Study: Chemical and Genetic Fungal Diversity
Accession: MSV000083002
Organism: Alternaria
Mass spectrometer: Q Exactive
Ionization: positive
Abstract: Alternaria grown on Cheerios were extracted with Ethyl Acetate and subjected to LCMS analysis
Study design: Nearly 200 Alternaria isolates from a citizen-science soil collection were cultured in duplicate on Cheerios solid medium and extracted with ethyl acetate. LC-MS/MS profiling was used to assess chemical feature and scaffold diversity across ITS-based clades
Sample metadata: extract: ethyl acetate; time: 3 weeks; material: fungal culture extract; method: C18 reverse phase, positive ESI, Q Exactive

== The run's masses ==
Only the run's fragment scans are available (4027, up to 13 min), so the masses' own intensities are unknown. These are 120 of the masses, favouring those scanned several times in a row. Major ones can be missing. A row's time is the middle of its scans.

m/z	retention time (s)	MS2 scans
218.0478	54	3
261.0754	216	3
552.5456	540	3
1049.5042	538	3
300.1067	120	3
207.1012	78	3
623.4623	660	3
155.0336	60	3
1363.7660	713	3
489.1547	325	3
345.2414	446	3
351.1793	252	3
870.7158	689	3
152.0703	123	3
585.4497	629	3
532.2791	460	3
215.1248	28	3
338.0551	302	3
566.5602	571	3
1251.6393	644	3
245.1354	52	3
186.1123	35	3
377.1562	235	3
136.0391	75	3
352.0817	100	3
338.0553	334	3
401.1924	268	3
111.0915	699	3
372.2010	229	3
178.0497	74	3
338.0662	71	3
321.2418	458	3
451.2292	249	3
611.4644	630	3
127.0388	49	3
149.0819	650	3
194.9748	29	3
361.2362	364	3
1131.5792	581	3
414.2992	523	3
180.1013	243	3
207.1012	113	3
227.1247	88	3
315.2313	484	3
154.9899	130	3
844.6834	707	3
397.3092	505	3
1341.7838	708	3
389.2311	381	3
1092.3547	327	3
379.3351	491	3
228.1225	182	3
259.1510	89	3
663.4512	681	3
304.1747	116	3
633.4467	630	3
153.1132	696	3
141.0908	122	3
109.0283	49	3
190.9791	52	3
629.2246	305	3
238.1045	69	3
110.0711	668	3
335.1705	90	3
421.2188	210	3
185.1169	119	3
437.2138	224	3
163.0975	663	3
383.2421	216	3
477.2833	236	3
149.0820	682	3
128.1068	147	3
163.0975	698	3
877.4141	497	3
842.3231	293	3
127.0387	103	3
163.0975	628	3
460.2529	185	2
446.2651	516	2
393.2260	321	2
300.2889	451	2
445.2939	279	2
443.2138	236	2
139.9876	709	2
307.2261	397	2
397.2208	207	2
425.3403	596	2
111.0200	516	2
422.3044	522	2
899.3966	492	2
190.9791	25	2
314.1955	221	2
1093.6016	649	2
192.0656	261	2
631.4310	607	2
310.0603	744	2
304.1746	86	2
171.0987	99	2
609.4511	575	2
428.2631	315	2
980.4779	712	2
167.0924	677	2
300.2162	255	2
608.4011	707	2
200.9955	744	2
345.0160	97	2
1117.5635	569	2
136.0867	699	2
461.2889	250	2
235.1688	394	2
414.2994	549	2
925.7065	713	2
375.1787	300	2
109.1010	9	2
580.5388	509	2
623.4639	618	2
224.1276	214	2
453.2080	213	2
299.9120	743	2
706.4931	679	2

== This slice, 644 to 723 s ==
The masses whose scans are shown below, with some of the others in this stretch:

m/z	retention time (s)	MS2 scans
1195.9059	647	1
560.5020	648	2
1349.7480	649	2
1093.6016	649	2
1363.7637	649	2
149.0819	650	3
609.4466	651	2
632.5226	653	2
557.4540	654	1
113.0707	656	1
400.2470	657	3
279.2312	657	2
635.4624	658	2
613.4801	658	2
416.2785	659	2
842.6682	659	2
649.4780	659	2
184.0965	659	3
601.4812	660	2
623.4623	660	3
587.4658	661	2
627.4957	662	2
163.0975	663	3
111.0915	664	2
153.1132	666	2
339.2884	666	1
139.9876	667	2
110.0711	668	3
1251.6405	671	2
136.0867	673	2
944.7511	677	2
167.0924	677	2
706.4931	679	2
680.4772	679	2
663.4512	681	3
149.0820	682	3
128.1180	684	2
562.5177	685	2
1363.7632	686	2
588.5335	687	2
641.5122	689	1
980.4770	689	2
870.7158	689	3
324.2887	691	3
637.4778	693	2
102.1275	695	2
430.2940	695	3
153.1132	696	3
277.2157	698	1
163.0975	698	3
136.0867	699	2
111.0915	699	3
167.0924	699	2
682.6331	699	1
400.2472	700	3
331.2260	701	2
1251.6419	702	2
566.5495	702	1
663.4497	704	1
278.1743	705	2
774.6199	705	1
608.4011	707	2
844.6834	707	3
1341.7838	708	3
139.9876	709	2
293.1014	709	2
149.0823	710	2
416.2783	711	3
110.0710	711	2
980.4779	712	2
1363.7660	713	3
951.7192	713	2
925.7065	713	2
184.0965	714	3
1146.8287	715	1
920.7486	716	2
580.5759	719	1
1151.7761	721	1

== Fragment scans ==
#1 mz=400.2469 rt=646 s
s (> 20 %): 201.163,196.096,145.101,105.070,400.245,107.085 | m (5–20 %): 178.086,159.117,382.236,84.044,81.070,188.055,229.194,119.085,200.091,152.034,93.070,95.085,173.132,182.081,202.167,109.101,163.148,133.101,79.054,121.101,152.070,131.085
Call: Tentative: Altersetin (C24H33NO4, [M+H]+), CC=CC=CC1C=CC2CC(C)CCC2C1(C)C(O)=C1C(=O)C(C(C)O)N=C1O, or a close isomer. Could also be CC=CC=CC1C=CC2CC(C)CCC2C1(C)C(=O)c1c(O)[nH]c(C(C)O)c1O.
Annotated peaks: m/z 79.054 C6H7+; m/z 81.070 C6H9+; m/z 84.044 C4H6NO+; m/z 93.070 C7H9+; m/z 95.085 C7H11+; m/z 105.070 C8H9+; m/z 107.085 C8H11+; m/z 109.101 C8H13+; m/z 119.085 C9H11+; m/z 131.085 C10H11+; m/z 133.101 C10H13+; m/z 145.101 C11H13+; m/z 152.034 C7H6NO3+; m/z 152.070 C8H10NO2+; m/z 159.117 C12H15+; m/z 163.148 C12H19+; m/z 173.132 C13H17+; m/z 178.086 C10H12NO2+; m/z 182.081 C9H12NO3+; m/z 196.096 C10H14NO3+; m/z 201.163 C15H21+; m/z 382.236 C24H32NO3+ loss of H2O; m/z 400.245 precursor

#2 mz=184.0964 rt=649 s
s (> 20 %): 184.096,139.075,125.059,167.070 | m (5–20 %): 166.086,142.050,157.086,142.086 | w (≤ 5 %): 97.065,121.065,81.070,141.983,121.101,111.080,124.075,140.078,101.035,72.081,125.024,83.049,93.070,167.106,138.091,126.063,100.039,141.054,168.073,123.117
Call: Likely formula C9H13NO3 ([M+H]+, ion C9H14NO3+). (p = 0.92).
Ranked candidates for C9H13NO3 [M+H]+: 3-Aipta, CC(=O)C1=C(O)C(C(C)C)NC1=O: 15%; none of these: 85%
Annotated peaks: m/z 72.081 C4H10N+; m/z 81.070 C6H9+; m/z 83.049 C5H7O+; m/z 93.070 C7H9+ loss of C2H5NO3; m/z 97.065 C6H9O+ loss of C3H5NO2; m/z 111.080 C7H11O+ loss of C2H3NO2; m/z 121.065 C8H9O+ loss of CH5NO2; m/z 124.075 C7H10NO+ loss of C2H4O2; m/z 125.024 C6H5O3+ loss of C3H9N; m/z 125.059 C7H9O2+ loss of C2H5NO; m/z 138.091 C8H12NO+ loss of CH2O2; m/z 139.075 C8H11O2+ loss of CH3NO; m/z 142.050 C6H8NO3+ loss of C3H6; m/z 142.086 C7H12NO2+ loss of C2H2O; m/z 157.086 C8H13O3+ loss of HCN; m/z 166.086 C9H12NO2+ loss of H2O; m/z 167.070 C9H11O3+ loss of NH3; m/z 184.096 precursor

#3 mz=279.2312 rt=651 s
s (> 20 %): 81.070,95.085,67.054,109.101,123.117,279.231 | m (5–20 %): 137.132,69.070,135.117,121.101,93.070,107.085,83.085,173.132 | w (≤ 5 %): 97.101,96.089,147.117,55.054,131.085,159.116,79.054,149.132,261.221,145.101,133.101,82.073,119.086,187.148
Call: The ion is C18H31O2+. (p = 1.00).
Annotated peaks: m/z 55.054 C4H7+; m/z 67.054 C5H7+; m/z 69.070 C5H9+; m/z 79.054 C6H7+; m/z 81.070 C6H9+; m/z 83.085 C6H11+; m/z 93.070 C7H9+; m/z 95.085 C7H11+; m/z 97.101 C7H13+; m/z 107.085 C8H11+; m/z 109.101 C8H13+; m/z 123.117 C9H15+; m/z 131.085 C10H11+; m/z 135.117 C10H15+; m/z 137.132 C10H17+; m/z 147.117 C11H15+; m/z 279.231 precursor

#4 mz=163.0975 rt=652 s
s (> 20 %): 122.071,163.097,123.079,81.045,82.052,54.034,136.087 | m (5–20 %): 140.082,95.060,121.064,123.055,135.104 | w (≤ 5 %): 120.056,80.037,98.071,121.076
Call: The ion is C8H11N4+. (p = 1.00).
Annotated peaks: m/z 54.034 C3H4N+; m/z 81.045 C4H5N2+ loss of C4H6N2; m/z 95.060 C5H7N2+ loss of C3H4N2; m/z 122.071 C6H8N3+ loss of C2H3N; m/z 123.079 C6H9N3+•; m/z 136.087 C7H10N3+ loss of HCN; m/z 163.097 precursor

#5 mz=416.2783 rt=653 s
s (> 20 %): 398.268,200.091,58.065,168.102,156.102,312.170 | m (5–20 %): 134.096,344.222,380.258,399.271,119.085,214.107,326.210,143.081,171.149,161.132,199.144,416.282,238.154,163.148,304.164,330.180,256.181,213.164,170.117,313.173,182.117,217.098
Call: Likely formula C25H37NO4 ([M+H]+, ion C25H38NO4+). (p = 0.98).
Ranked candidates for C25H37NO4 [M+H]+: CC1CC(C)C2C(C=CC(C3(C)OC3C)C2C(=O)C2=C(O)C(C(C)C)N(C)C2=O)C1: 27%; none of these: 73%
Annotated peaks: m/z 58.065 C3H8N+; m/z 119.085 C9H11+; m/z 134.096 C9H12N+; m/z 156.102 C8H14NO2+; m/z 161.132 C12H17+; m/z 163.148 C12H19+; m/z 168.102 C9H14NO2+; m/z 170.117 C9H16NO2+; m/z 182.117 C10H16NO2+; m/z 200.091 C9H14NO4+; m/z 213.164 C16H21+; m/z 214.107 C10H16NO4+; m/z 326.210 C21H28NO2+ loss of C4H10O2; m/z 344.222 C21H30NO3+ loss of C4H8O; m/z 380.258 C25H34NO2+ loss of 2 H2O; m/z 398.268 C25H36NO3+ loss of H2O; m/z 416.282 precursor

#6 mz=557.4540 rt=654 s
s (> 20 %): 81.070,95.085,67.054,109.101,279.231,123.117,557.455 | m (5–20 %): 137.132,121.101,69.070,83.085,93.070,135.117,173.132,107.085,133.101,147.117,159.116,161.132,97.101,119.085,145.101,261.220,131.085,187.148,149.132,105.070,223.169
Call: The ion is C36H61O4+. (p = 1.00).
Annotated peaks: m/z 67.054 C5H7+; m/z 69.070 C5H9+; m/z 81.070 C6H9+; m/z 83.085 C6H11+; m/z 93.070 C7H9+; m/z 95.085 C7H11+; m/z 97.101 C7H13+; m/z 105.070 C8H9+; m/z 107.085 C8H11+; m/z 109.101 C8H13+; m/z 119.085 C9H11+; m/z 123.117 C9H15+; m/z 131.085 C10H11+; m/z 133.101 C10H13+; m/z 135.117 C10H15+; m/z 137.132 C10H17+; m/z 145.101 C11H13+; m/z 147.117 C11H15+; m/z 149.132 C11H17+; m/z 159.116 C12H15+; m/z 161.132 C12H17+; m/z 173.132 C13H17+; m/z 187.148 C14H19+; m/z 223.169 C14H23O2+; m/z 261.220 C18H29O+; m/z 279.231 C18H31O2+; m/z 557.455 precursor

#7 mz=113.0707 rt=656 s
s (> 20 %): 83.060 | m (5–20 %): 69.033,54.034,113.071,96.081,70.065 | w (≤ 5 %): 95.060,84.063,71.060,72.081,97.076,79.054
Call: The ion is C5H9N2O+. (p = 1.00).
Annotated peaks: m/z 54.034 C3H4N+ loss of C2H5NO; m/z 69.033 C4H5O+ loss of CH4N2; m/z 70.065 C4H8N+ loss of HNCO; m/z 83.060 C4H7N2+ loss of CH2O; m/z 95.060 C5H7N2+ loss of H2O; m/z 113.071 precursor

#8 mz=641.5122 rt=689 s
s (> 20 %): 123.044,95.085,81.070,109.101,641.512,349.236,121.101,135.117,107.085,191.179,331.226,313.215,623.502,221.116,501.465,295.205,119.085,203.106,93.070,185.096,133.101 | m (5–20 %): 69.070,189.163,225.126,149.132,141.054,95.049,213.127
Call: Level 4: C41H68O5 | [M+H]+.
Annotated peaks: m/z 69.070 C5H9+; m/z 81.070 C6H9+; m/z 93.070 C7H9+; m/z 95.049 C6H7O+; m/z 95.085 C7H11+; m/z 107.085 C8H11+; m/z 109.101 C8H13+; m/z 119.085 C9H11+; m/z 123.044 C7H7O2+; m/z 133.101 C10H13+; m/z 135.117 C10H15+; m/z 141.054 C7H9O3+; m/z 149.132 C11H17+; m/z 185.096 C13H13O+; m/z 189.163 C14H21+; m/z 191.179 C14H23+; m/z 203.106 C13H15O2+; m/z 213.127 C15H17O+; m/z 221.116 C13H17O3+; m/z 225.126 C16H17O+; m/z 295.205 C21H27O+; m/z 313.215 C21H29O2+; m/z 331.226 C21H31O3+; m/z 349.236 C21H33O4+; m/z 501.465 C34H61O2+; m/z 623.502 C41H67O4+ loss of H2O; m/z 641.512 precursor

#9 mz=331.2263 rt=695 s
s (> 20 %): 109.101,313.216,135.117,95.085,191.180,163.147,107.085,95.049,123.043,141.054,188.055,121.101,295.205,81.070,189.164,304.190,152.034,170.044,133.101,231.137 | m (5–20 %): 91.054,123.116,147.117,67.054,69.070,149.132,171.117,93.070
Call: The ion is C21H31O3+. (p = 1.00). Likely class: Prenol lipids.
Annotated peaks: m/z 67.054 C5H7+; m/z 69.070 C5H9+; m/z 81.070 C6H9+; m/z 91.054 C7H7+; m/z 93.070 C7H9+; m/z 95.049 C6H7O+; m/z 95.085 C7H11+; m/z 107.085 C8H11+; m/z 109.101 C8H13+; m/z 123.043 C7H7O2+; m/z 123.116 C9H15+; m/z 133.101 C10H13+; m/z 135.117 C10H15+; m/z 141.054 C7H9O3+; m/z 147.117 C11H15+; m/z 149.132 C11H17+; m/z 163.147 C12H19+; m/z 171.117 C13H15+; m/z 189.164 C14H21+; m/z 191.180 C14H23+; m/z 231.137 C15H19O2+; m/z 295.205 C21H27O+ loss of 2 H2O; m/z 313.216 C21H29O2+ loss of H2O

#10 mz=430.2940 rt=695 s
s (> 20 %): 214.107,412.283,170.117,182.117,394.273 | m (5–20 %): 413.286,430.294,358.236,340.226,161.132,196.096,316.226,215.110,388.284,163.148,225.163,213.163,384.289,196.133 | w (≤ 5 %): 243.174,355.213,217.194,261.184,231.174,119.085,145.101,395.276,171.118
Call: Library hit: CCC(C)c1c(O)c(C(=O)C2C3C(C)CC(C)CC3C=CC2C2(C)OC2C)c(O)n1C; C26H39NO4; [M+H]+.
Annotated peaks: m/z 119.085 C9H11+; m/z 145.101 C11H13+; m/z 161.132 C12H17+; m/z 163.148 C12H19+; m/z 170.117 C9H16NO2+ from *c1c(O)c(C(C)CC)n(C)c1O; m/z 182.117 C10H16NO2+; m/z 196.096 C10H14NO3+ from *C(=O)c1c(O)c(C(C)CC)n(C)c1O; m/z 196.133 C11H18NO2+; m/z 213.163 C16H21+; m/z 214.107 C10H16NO4+; m/z 217.194 C16H25+; m/z 225.163 C17H21+; m/z 231.174 C16H23O+; m/z 243.174 C17H23O+; m/z 261.184 C17H25O2+ from *C(=O)C1C2C(C)CC(C)CC2C=CC1C1(C)OC1C; m/z 316.226 C20H30NO2+; m/z 340.226 C22H30NO2+ loss of C4H10O2; m/z 358.236 C22H32NO3+ from *C1C=CC2CC(C)CC(C)C2C1C(=O)c1c(O)c(C(C)CC)n(C)c1O; m/z 384.289 C25H38NO2+ loss of CH2O2; m/z 388.284 C24H38NO3+ loss of C2H2O; m/z 394.273 C26H36NO2+ loss of 2 H2O; m/z 412.283 C26H38NO3+ loss of H2O; m/z 430.294 precursor

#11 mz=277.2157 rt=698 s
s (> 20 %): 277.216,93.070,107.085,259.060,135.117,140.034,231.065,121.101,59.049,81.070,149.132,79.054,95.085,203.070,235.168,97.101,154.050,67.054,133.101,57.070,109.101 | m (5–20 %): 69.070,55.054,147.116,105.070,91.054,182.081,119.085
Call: The ion is C18H29O2+. (p = 1.00).
Annotated peaks: m/z 55.054 C4H7+; m/z 57.070 C4H9+; m/z 59.049 C3H7O+; m/z 67.054 C5H7+; m/z 69.070 C5H9+; m/z 79.054 C6H7+; m/z 81.070 C6H9+; m/z 91.054 C7H7+; m/z 93.070 C7H9+; m/z 95.085 C7H11+; m/z 97.101 C7H13+; m/z 105.070 C8H9+; m/z 107.085 C8H11+; m/z 109.101 C8H13+; m/z 119.085 C9H11+; m/z 133.101 C10H13+; m/z 135.117 C10H15+; m/z 147.116 C11H15+; m/z 149.132 C11H17+; m/z 235.168 C15H23O2+ loss of C3H6; m/z 277.216 precursor

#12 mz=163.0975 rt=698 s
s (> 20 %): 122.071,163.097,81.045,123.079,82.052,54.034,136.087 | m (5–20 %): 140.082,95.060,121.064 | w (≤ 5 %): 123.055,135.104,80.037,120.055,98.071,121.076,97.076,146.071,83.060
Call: The ion is C8H11N4+. (p = 1.00).
Annotated peaks: m/z 54.034 C3H4N+; m/z 81.045 C4H5N2+ loss of C4H6N2; m/z 95.060 C5H7N2+ loss of C3H4N2; m/z 122.071 C6H8N3+ loss of C2H3N; m/z 123.079 C6H9N3+•; m/z 136.087 C7H10N3+ loss of HCN; m/z 163.097 precursor

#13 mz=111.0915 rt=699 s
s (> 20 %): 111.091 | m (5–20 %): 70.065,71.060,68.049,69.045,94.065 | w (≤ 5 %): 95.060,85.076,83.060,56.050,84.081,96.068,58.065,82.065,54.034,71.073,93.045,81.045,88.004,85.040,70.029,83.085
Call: The ion is C6H11N2+. (p = 1.00).
Annotated peaks: m/z 54.034 C3H4N+ loss of C3H7N; m/z 56.050 C3H6N+ loss of C3H5N; m/z 58.065 C3H8N+ loss of C3H3N; m/z 68.049 C4H6N+ loss of C2H5N; m/z 69.045 C3H5N2+ loss of C3H6; m/z 70.065 C4H8N+ loss of C2H3N; m/z 71.060 C3H7N2+ loss of C3H4; m/z 81.045 C4H5N2+ loss of C2H6; m/z 82.065 C5H8N+ loss of CH3N; m/z 83.060 C4H7N2+ loss of C2H4; m/z 84.081 C5H10N+ loss of HCN; m/z 85.076 C4H9N2+ loss of C2H2; m/z 94.065 C6H8N+ loss of NH3; m/z 95.060 C5H7N2+ loss of CH4; m/z 111.091 precursor

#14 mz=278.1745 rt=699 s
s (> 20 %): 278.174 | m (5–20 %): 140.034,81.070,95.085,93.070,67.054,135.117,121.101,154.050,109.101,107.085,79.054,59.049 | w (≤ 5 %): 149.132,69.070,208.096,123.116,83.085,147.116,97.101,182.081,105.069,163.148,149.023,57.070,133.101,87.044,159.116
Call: Likely formula C16H23NO3 ([M+H]+, ion C16H24NO3+). (p = 0.98).
Ranked candidates for C16H23NO3 [M+H]+: Cordypyridone B, C=CC1(C)CC(C)CC(C)C1c1c(O)ccn(O)c1=O: 18%; CC1CC(C)C2c3c(ccn(O)c3=O)OC(C)C2(C)C1: 8%; Asperpyridone A, COn1ccc2c(c1=O)C1C(C)CC(C)CC1C(C)O2: 4%; Hypocrellutin A, CC1CC(C)C2c3c(ccn(O)c3=O)OC(C)(C1)C2C: 4%; Methyl pyridoxatin, C=CC1CC(C)CC(C)C1c1c(O)ccn(OC)c1=O: 3%; none of these: 63%
Annotated peaks: m/z 57.070 C4H9+; m/z 59.049 C3H7O+; m/z 67.054 C5H7+; m/z 69.070 C5H9+; m/z 79.054 C6H7+; m/z 81.070 C6H9+; m/z 83.085 C6H11+; m/z 87.044 C4H7O2+; m/z 93.070 C7H9+; m/z 95.085 C7H11+; m/z 97.101 C7H13+; m/z 105.069 C8H9+; m/z 107.085 C8H11+; m/z 109.101 C8H13+; m/z 123.116 C9H15+; m/z 133.101 C10H13+; m/z 135.117 C10H15+; m/z 140.034 C6H6NO3+; m/z 147.116 C11H15+; m/z 149.023 C8H5O3+; m/z 149.132 C11H17+; m/z 154.050 C7H8NO3+; m/z 159.116 C12H15+; m/z 163.148 C12H19+; m/z 182.081 C9H12NO3+ loss of C7H12; m/z 208.096 C11H14NO3+ loss of C5H10; m/z 278.174 precursor

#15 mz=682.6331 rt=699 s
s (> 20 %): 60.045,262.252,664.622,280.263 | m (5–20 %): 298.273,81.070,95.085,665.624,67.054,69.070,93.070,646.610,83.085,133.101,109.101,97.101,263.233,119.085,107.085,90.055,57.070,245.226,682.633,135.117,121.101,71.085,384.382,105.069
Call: The ion is C42H84NO5+. (p = 1.00).
Annotated peaks: m/z 57.070 C4H9+; m/z 60.045 C2H6NO+; m/z 67.054 C5H7+; m/z 69.070 C5H9+; m/z 71.085 C5H11+; m/z 81.070 C6H9+; m/z 83.085 C6H11+; m/z 90.055 C3H8NO2+; m/z 93.070 C7H9+; m/z 95.085 C7H11+; m/z 97.101 C7H13+; m/z 105.069 C8H9+; m/z 107.085 C8H11+; m/z 109.101 C8H13+; m/z 119.085 C9H11+; m/z 133.101 C10H13+; m/z 135.117 C10H15+; m/z 245.226 C18H29+; m/z 262.252 C18H32N+; m/z 280.263 C18H34NO+; m/z 298.273 C18H36NO2+; m/z 384.382 C24H50NO2+; m/z 646.610 C42H80NO3+ loss of 2 H2O; m/z 664.622 C42H82NO4+ loss of H2O; m/z 682.633 precursor

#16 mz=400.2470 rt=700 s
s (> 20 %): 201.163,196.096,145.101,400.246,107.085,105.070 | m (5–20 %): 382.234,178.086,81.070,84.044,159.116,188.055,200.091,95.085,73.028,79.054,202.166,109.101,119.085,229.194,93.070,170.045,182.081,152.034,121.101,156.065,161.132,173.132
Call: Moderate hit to Altersetin, CC=CC=CC1C=CC2CC(C)CCC2C1(C)C(O)=C1C(=O)C(C(C)O)N=C1O; C24H33NO4 as [M+H]+. The formula is firmer than the structure. Ambiguous: CC=CC=CC1C=CC2CC(C)CCC2C1(C)C(=O)c1c(O)[nH]c(C(C)O)c1O fits too.
Annotated peaks: m/z 79.054 C6H7+; m/z 81.070 C6H9+; m/z 84.044 C4H6NO+; m/z 93.070 C7H9+; m/z 95.085 C7H11+; m/z 105.070 C8H9+; m/z 107.085 C8H11+; m/z 109.101 C8H13+; m/z 119.085 C9H11+; m/z 145.101 C11H13+; m/z 152.034 C7H6NO3+; m/z 156.065 C7H10NO3+; m/z 159.116 C12H15+; m/z 161.132 C12H17+; m/z 170.045 C7H8NO4+; m/z 173.132 C13H17+; m/z 178.086 C10H12NO2+; m/z 182.081 C9H12NO3+; m/z 196.096 C10H14NO3+; m/z 201.163 C15H21+; m/z 400.246 precursor

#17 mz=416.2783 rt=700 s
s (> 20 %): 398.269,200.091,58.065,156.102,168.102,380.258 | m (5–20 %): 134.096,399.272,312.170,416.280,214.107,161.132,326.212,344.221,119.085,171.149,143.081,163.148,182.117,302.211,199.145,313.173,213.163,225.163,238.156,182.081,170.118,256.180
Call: Likely formula C25H37NO4 ([M+H]+, ion C25H38NO4+). (p = 0.96).
Ranked candidates for C25H37NO4 [M+H]+: CC1CC(C)C2C(C=CC(C3(C)OC3C)C2C(=O)C2=C(O)C(C(C)C)N(C)C2=O)C1: 30%; none of these: 70%
Annotated peaks: m/z 58.065 C3H8N+; m/z 119.085 C9H11+; m/z 134.096 C9H12N+; m/z 156.102 C8H14NO2+; m/z 161.132 C12H17+; m/z 163.148 C12H19+; m/z 168.102 C9H14NO2+; m/z 170.118 C9H16NO2+; m/z 182.081 C9H12NO3+; m/z 182.117 C10H16NO2+; m/z 200.091 C9H14NO4+; m/z 213.163 C16H21+; m/z 214.107 C10H16NO4+; m/z 225.163 C17H21+; m/z 302.211 C19H28NO2+; m/z 326.212 C21H28NO2+ loss of C4H10O2; m/z 344.221 C21H30NO3+ loss of C4H8O; m/z 380.258 C25H34NO2+ loss of 2 H2O; m/z 398.269 C25H36NO3+ loss of H2O; m/z 416.280 precursor

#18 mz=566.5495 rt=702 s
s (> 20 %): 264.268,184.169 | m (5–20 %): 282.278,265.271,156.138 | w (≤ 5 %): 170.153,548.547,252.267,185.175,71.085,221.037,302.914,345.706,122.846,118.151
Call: ceramide; Cer 18:1;O2/18:0; C36H71NO3; [M+H]+. Double-bond positions are not determined.
Annotated peaks: m/z 156.138 C9H18NO+; m/z 170.153 C10H20NO+; m/z 184.169 C11H22NO+; m/z 264.268 C18H34N+; m/z 282.278 C18H36NO+

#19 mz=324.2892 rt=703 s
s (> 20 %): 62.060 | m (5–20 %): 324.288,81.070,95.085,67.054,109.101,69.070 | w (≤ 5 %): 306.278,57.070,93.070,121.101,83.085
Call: Lipid NAE 18:2 (C20H37NO2, [M+H]+); chains and positions are not fixed. (p = 0.98).
Annotated peaks: m/z 62.060 C2H8NO+; m/z 67.054 C5H7+; m/z 69.070 C5H9+; m/z 81.070 C6H9+; m/z 95.085 C7H11+; m/z 109.101 C8H13+; m/z 324.288 precursor

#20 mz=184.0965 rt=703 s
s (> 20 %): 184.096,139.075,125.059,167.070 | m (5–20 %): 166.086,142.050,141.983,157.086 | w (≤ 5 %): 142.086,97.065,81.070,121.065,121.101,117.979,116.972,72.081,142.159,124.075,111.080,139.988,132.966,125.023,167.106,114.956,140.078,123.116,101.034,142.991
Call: The ion is C9H14NO3+. (p = 0.99).
Ranked candidates for C9H13NO3 [M+H]+: 3-Aipta, CC(=O)C1=C(O)C(C(C)C)NC1=O: 10%; none of these: 90%
Annotated peaks: m/z 72.081 C4H10N+; m/z 81.070 C6H9+; m/z 97.065 C6H9O+ loss of C3H5NO2; m/z 111.080 C7H11O+ loss of C2H3NO2; m/z 121.065 C8H9O+ loss of CH5NO2; m/z 124.075 C7H10NO+ loss of C2H4O2; m/z 125.023 C6H5O3+ loss of C3H9N; m/z 125.059 C7H9O2+ loss of C2H5NO; m/z 139.075 C8H11O2+ loss of CH3NO; m/z 142.050 C6H8NO3+ loss of C3H6; m/z 142.086 C7H12NO2+ loss of C2H2O; m/z 157.086 C8H13O3+ loss of HCN; m/z 166.086 C9H12NO2+ loss of H2O; m/z 167.070 C9H11O3+ loss of NH3; m/z 184.096 precursor

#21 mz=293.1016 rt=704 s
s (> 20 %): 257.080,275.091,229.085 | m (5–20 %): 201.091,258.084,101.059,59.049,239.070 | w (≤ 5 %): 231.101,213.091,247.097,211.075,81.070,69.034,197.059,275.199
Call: Neutral formula C15H16O6 ([M+H]+); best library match Altenuene, SMILES COc1cc(O)c2c(c1)C1=CC(O)C(O)CC1(C)OC2=O.
Annotated peaks: m/z 69.034 C4H5O+; m/z 201.091 C13H13O2+ loss of C2H4O4; m/z 211.075 C14H11O2+; m/z 213.091 C14H13O2+ loss of CH4O4; m/z 229.085 C14H13O3+ loss of CH2O2 + H2O; m/z 231.101 C14H15O3+ loss of CH2O3; m/z 239.070 C15H11O3+ loss of 3 H2O; m/z 257.080 C15H13O4+ loss of 2 H2O; m/z 275.091 C15H15O5+ loss of H2O

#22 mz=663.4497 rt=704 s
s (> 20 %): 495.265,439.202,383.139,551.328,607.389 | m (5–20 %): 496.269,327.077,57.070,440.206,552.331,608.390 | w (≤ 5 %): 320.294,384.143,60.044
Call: C42H63O4P, seen as [M+H]+. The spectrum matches Tris(2,4-di-tert-butylphenyl)phosphate, CC(C)(C)c1ccc(OP(=O)(Oc2ccc(C(C)(C)C)cc2C(C)(C)C)Oc2ccc(C(C)(C)C)cc2C(C)(C)C)c(C(C)(C)C)c1 (MSI level 2).
Annotated peaks: m/z 327.077 C18H16O4P+; m/z 383.139 C22H24O4P+; m/z 439.202 C26H32O4P+; m/z 495.265 C30H40O4P+; m/z 551.328 C34H48O4P+; m/z 607.389 C38H56O4P+ loss of C4H8

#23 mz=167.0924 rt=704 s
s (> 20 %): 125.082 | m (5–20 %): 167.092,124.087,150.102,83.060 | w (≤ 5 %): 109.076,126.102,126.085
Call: Likely formula C7H10N4O ([M+H]+, ion C7H11N4O+). (p = 0.95).
Ranked candidates for C7H10N4O [M+H]+: CC(=O)Nc1nc(C)nc(C)n1 (in silico): 6%; CC(=O)Nc1nnc(C)c(C)n1 (in silico): 5%; N-[6-(methylamino)pyrimidin-4-yl]acetamide, CNc1cc(NC(C)=O)ncn1: 4%; none of these: 85%
Annotated peaks: m/z 83.060 C4H7N2+ loss of C3H4N2O; m/z 109.076 C6H9N2+ loss of CH2N2O; m/z 124.087 C6H10N3+ loss of HNCO; m/z 125.082 C5H9N4+ loss of C2H2O; m/z 167.092 precursor

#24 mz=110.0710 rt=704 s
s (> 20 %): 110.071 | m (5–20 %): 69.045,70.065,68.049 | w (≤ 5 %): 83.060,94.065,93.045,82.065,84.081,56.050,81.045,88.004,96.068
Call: The ion is C5H8N3+. (p = 1.00).
Annotated peaks: m/z 56.050 C3H6N+ loss of C2H2N2; m/z 68.049 C4H6N+ loss of CH2N2; m/z 69.045 C3H5N2+ loss of C2H3N; m/z 70.065 C4H8N+ loss of CN2; m/z 81.045 C4H5N2+ loss of CH3N; m/z 83.060 C4H7N2+ loss of HCN; m/z 93.045 C5H5N2+ loss of NH3; m/z 110.071 precursor

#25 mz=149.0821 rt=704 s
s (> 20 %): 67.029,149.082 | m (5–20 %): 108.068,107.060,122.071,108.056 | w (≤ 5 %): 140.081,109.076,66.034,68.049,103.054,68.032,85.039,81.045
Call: The ion is C7H9N4+. (p = 1.00).
Annotated peaks: m/z 66.034 C4H4N+ loss of C3H5N3; m/z 67.029 C3H3N2+ loss of C4H6N2; m/z 107.060 C6H7N2+ loss of CH2N2; m/z 108.056 C5H6N3+ loss of C2H3N; m/z 108.068 C6H8N2+•; m/z 109.076 C6H9N2+ loss of CN2; m/z 122.071 C6H8N3+ loss of HCN; m/z 149.082 precursor

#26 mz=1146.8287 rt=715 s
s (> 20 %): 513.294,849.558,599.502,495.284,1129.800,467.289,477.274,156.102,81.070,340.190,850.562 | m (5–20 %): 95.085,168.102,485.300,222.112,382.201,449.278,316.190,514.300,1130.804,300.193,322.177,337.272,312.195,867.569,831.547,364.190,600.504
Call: Losses from the precursor: NH3 to 1129.800. Small ions: 168.102 C9H14NO2+, 156.102 C8H14NO2+, 95.085 C7H11+, 81.070 C6H9+. No confident formula. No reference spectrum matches.

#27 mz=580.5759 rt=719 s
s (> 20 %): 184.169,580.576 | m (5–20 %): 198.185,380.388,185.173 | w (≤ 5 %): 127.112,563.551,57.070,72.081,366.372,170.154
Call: Likely formula C36H73N3O2 ([M+H]+, ion C36H74N3O2+). (p = 0.86).
Annotated peaks: m/z 127.112 C8H15O+; m/z 184.169 C11H22NO+; m/z 198.185 C12H24NO+; m/z 380.388 C25H50NO+; m/z 580.576 precursor

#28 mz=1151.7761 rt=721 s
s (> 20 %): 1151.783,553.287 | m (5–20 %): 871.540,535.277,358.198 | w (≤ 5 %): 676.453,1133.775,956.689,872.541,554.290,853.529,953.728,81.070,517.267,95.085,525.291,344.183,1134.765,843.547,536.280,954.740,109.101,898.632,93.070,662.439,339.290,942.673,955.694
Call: Small ions: 95.085 C7H11+, 81.070 C6H9+. No confident formula. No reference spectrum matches.

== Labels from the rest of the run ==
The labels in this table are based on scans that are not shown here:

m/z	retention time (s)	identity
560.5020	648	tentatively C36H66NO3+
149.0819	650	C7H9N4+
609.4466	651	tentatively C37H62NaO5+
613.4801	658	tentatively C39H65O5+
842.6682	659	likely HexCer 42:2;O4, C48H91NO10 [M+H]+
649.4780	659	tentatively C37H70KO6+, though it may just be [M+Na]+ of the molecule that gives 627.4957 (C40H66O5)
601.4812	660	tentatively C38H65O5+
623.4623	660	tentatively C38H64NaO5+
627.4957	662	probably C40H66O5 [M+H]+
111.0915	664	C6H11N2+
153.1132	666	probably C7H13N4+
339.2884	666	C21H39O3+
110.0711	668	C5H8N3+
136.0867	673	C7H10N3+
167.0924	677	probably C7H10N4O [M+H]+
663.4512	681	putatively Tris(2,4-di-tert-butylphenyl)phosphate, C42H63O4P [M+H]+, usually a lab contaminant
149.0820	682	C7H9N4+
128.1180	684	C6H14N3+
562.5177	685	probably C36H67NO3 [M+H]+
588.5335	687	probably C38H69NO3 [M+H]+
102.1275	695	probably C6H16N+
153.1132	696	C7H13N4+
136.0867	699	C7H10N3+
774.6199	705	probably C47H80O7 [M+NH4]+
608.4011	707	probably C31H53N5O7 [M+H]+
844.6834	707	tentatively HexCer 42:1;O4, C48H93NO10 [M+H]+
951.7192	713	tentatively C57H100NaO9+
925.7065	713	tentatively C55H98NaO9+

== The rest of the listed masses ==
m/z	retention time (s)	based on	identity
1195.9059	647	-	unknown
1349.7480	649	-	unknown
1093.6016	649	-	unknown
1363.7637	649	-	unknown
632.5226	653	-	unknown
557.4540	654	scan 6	C36H61O4+
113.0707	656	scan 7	C5H9N2O+
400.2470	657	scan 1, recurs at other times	tentatively Altersetin or an isomer, C24H33NO4 [M+H]+ (perhaps background, or a peak's tail)
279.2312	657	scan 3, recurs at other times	C18H31O2+ (perhaps background, or a peak's tail)
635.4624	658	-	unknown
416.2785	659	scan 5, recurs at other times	probably C25H37NO4 [M+H]+ (perhaps background, or a peak's tail)
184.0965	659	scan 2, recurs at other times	probably C9H13NO3 [M+H]+ (perhaps background, or a peak's tail)
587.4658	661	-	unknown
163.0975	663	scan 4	C8H11N4+
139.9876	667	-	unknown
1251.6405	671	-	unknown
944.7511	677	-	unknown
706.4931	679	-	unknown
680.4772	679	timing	probably [M+NH4]+ of the molecule that gives 663.4512 (putatively Tris(2,4-di-tert-butylphenyl)phosphate), usually a lab contaminant
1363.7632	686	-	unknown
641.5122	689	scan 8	probably C41H68O5 [M+H]+
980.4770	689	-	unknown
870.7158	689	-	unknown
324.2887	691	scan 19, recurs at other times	NAE 18:2, C20H37NO2 [M+H]+ (perhaps background, or a peak's tail)
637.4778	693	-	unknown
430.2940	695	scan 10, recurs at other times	putatively CCC(C)c1c(O)c(C(=O)C2C3C(C)CC(C)CC3C=CC2C2(C)OC2C)c(O)n1C, C26H39NO4 [M+H]+ (perhaps background, or a peak's tail)
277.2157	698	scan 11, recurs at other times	C18H29O2+ (perhaps background, or a peak's tail)
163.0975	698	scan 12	C8H11N4+
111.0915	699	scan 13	C6H11N2+
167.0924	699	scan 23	probably C7H10N4O [M+H]+
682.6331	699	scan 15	C42H84NO5+
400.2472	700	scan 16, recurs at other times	tentatively Altersetin or an isomer, C24H33NO4 [M+H]+ (perhaps background, or a peak's tail)
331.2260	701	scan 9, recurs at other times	C21H31O3+ (perhaps background, or a peak's tail)
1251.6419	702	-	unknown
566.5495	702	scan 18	Cer 18:1;O2/18:0, C36H71NO3 [M+H]+
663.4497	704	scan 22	putatively Tris(2,4-di-tert-butylphenyl)phosphate, C42H63O4P [M+H]+, usually a lab contaminant
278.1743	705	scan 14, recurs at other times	probably C16H23NO3 [M+H]+ (perhaps background, or a peak's tail)
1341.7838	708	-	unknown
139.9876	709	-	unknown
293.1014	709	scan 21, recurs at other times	putatively Altenuene, C15H16O6 [M+H]+ (perhaps background, or a peak's tail)
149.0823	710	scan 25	C7H9N4+
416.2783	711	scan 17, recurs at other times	probably C25H37NO4 [M+H]+ (perhaps background, or a peak's tail)
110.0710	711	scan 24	C5H8N3+
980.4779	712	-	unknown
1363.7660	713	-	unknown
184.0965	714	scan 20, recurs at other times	C9H14NO3+ (perhaps background, or a peak's tail)
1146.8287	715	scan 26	unknown
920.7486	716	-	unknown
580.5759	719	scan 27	probably C36H73N3O2 [M+H]+
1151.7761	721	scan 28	unknown

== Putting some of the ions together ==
- At 681 s, 2 masses probably come from one molecule, putatively Tris(2,4-di-tert-butylphenyl)phosphate (C42H63O4P), usually a lab contaminant: 663.4512 [M+H]+ and 680.4772 [M+NH4]+.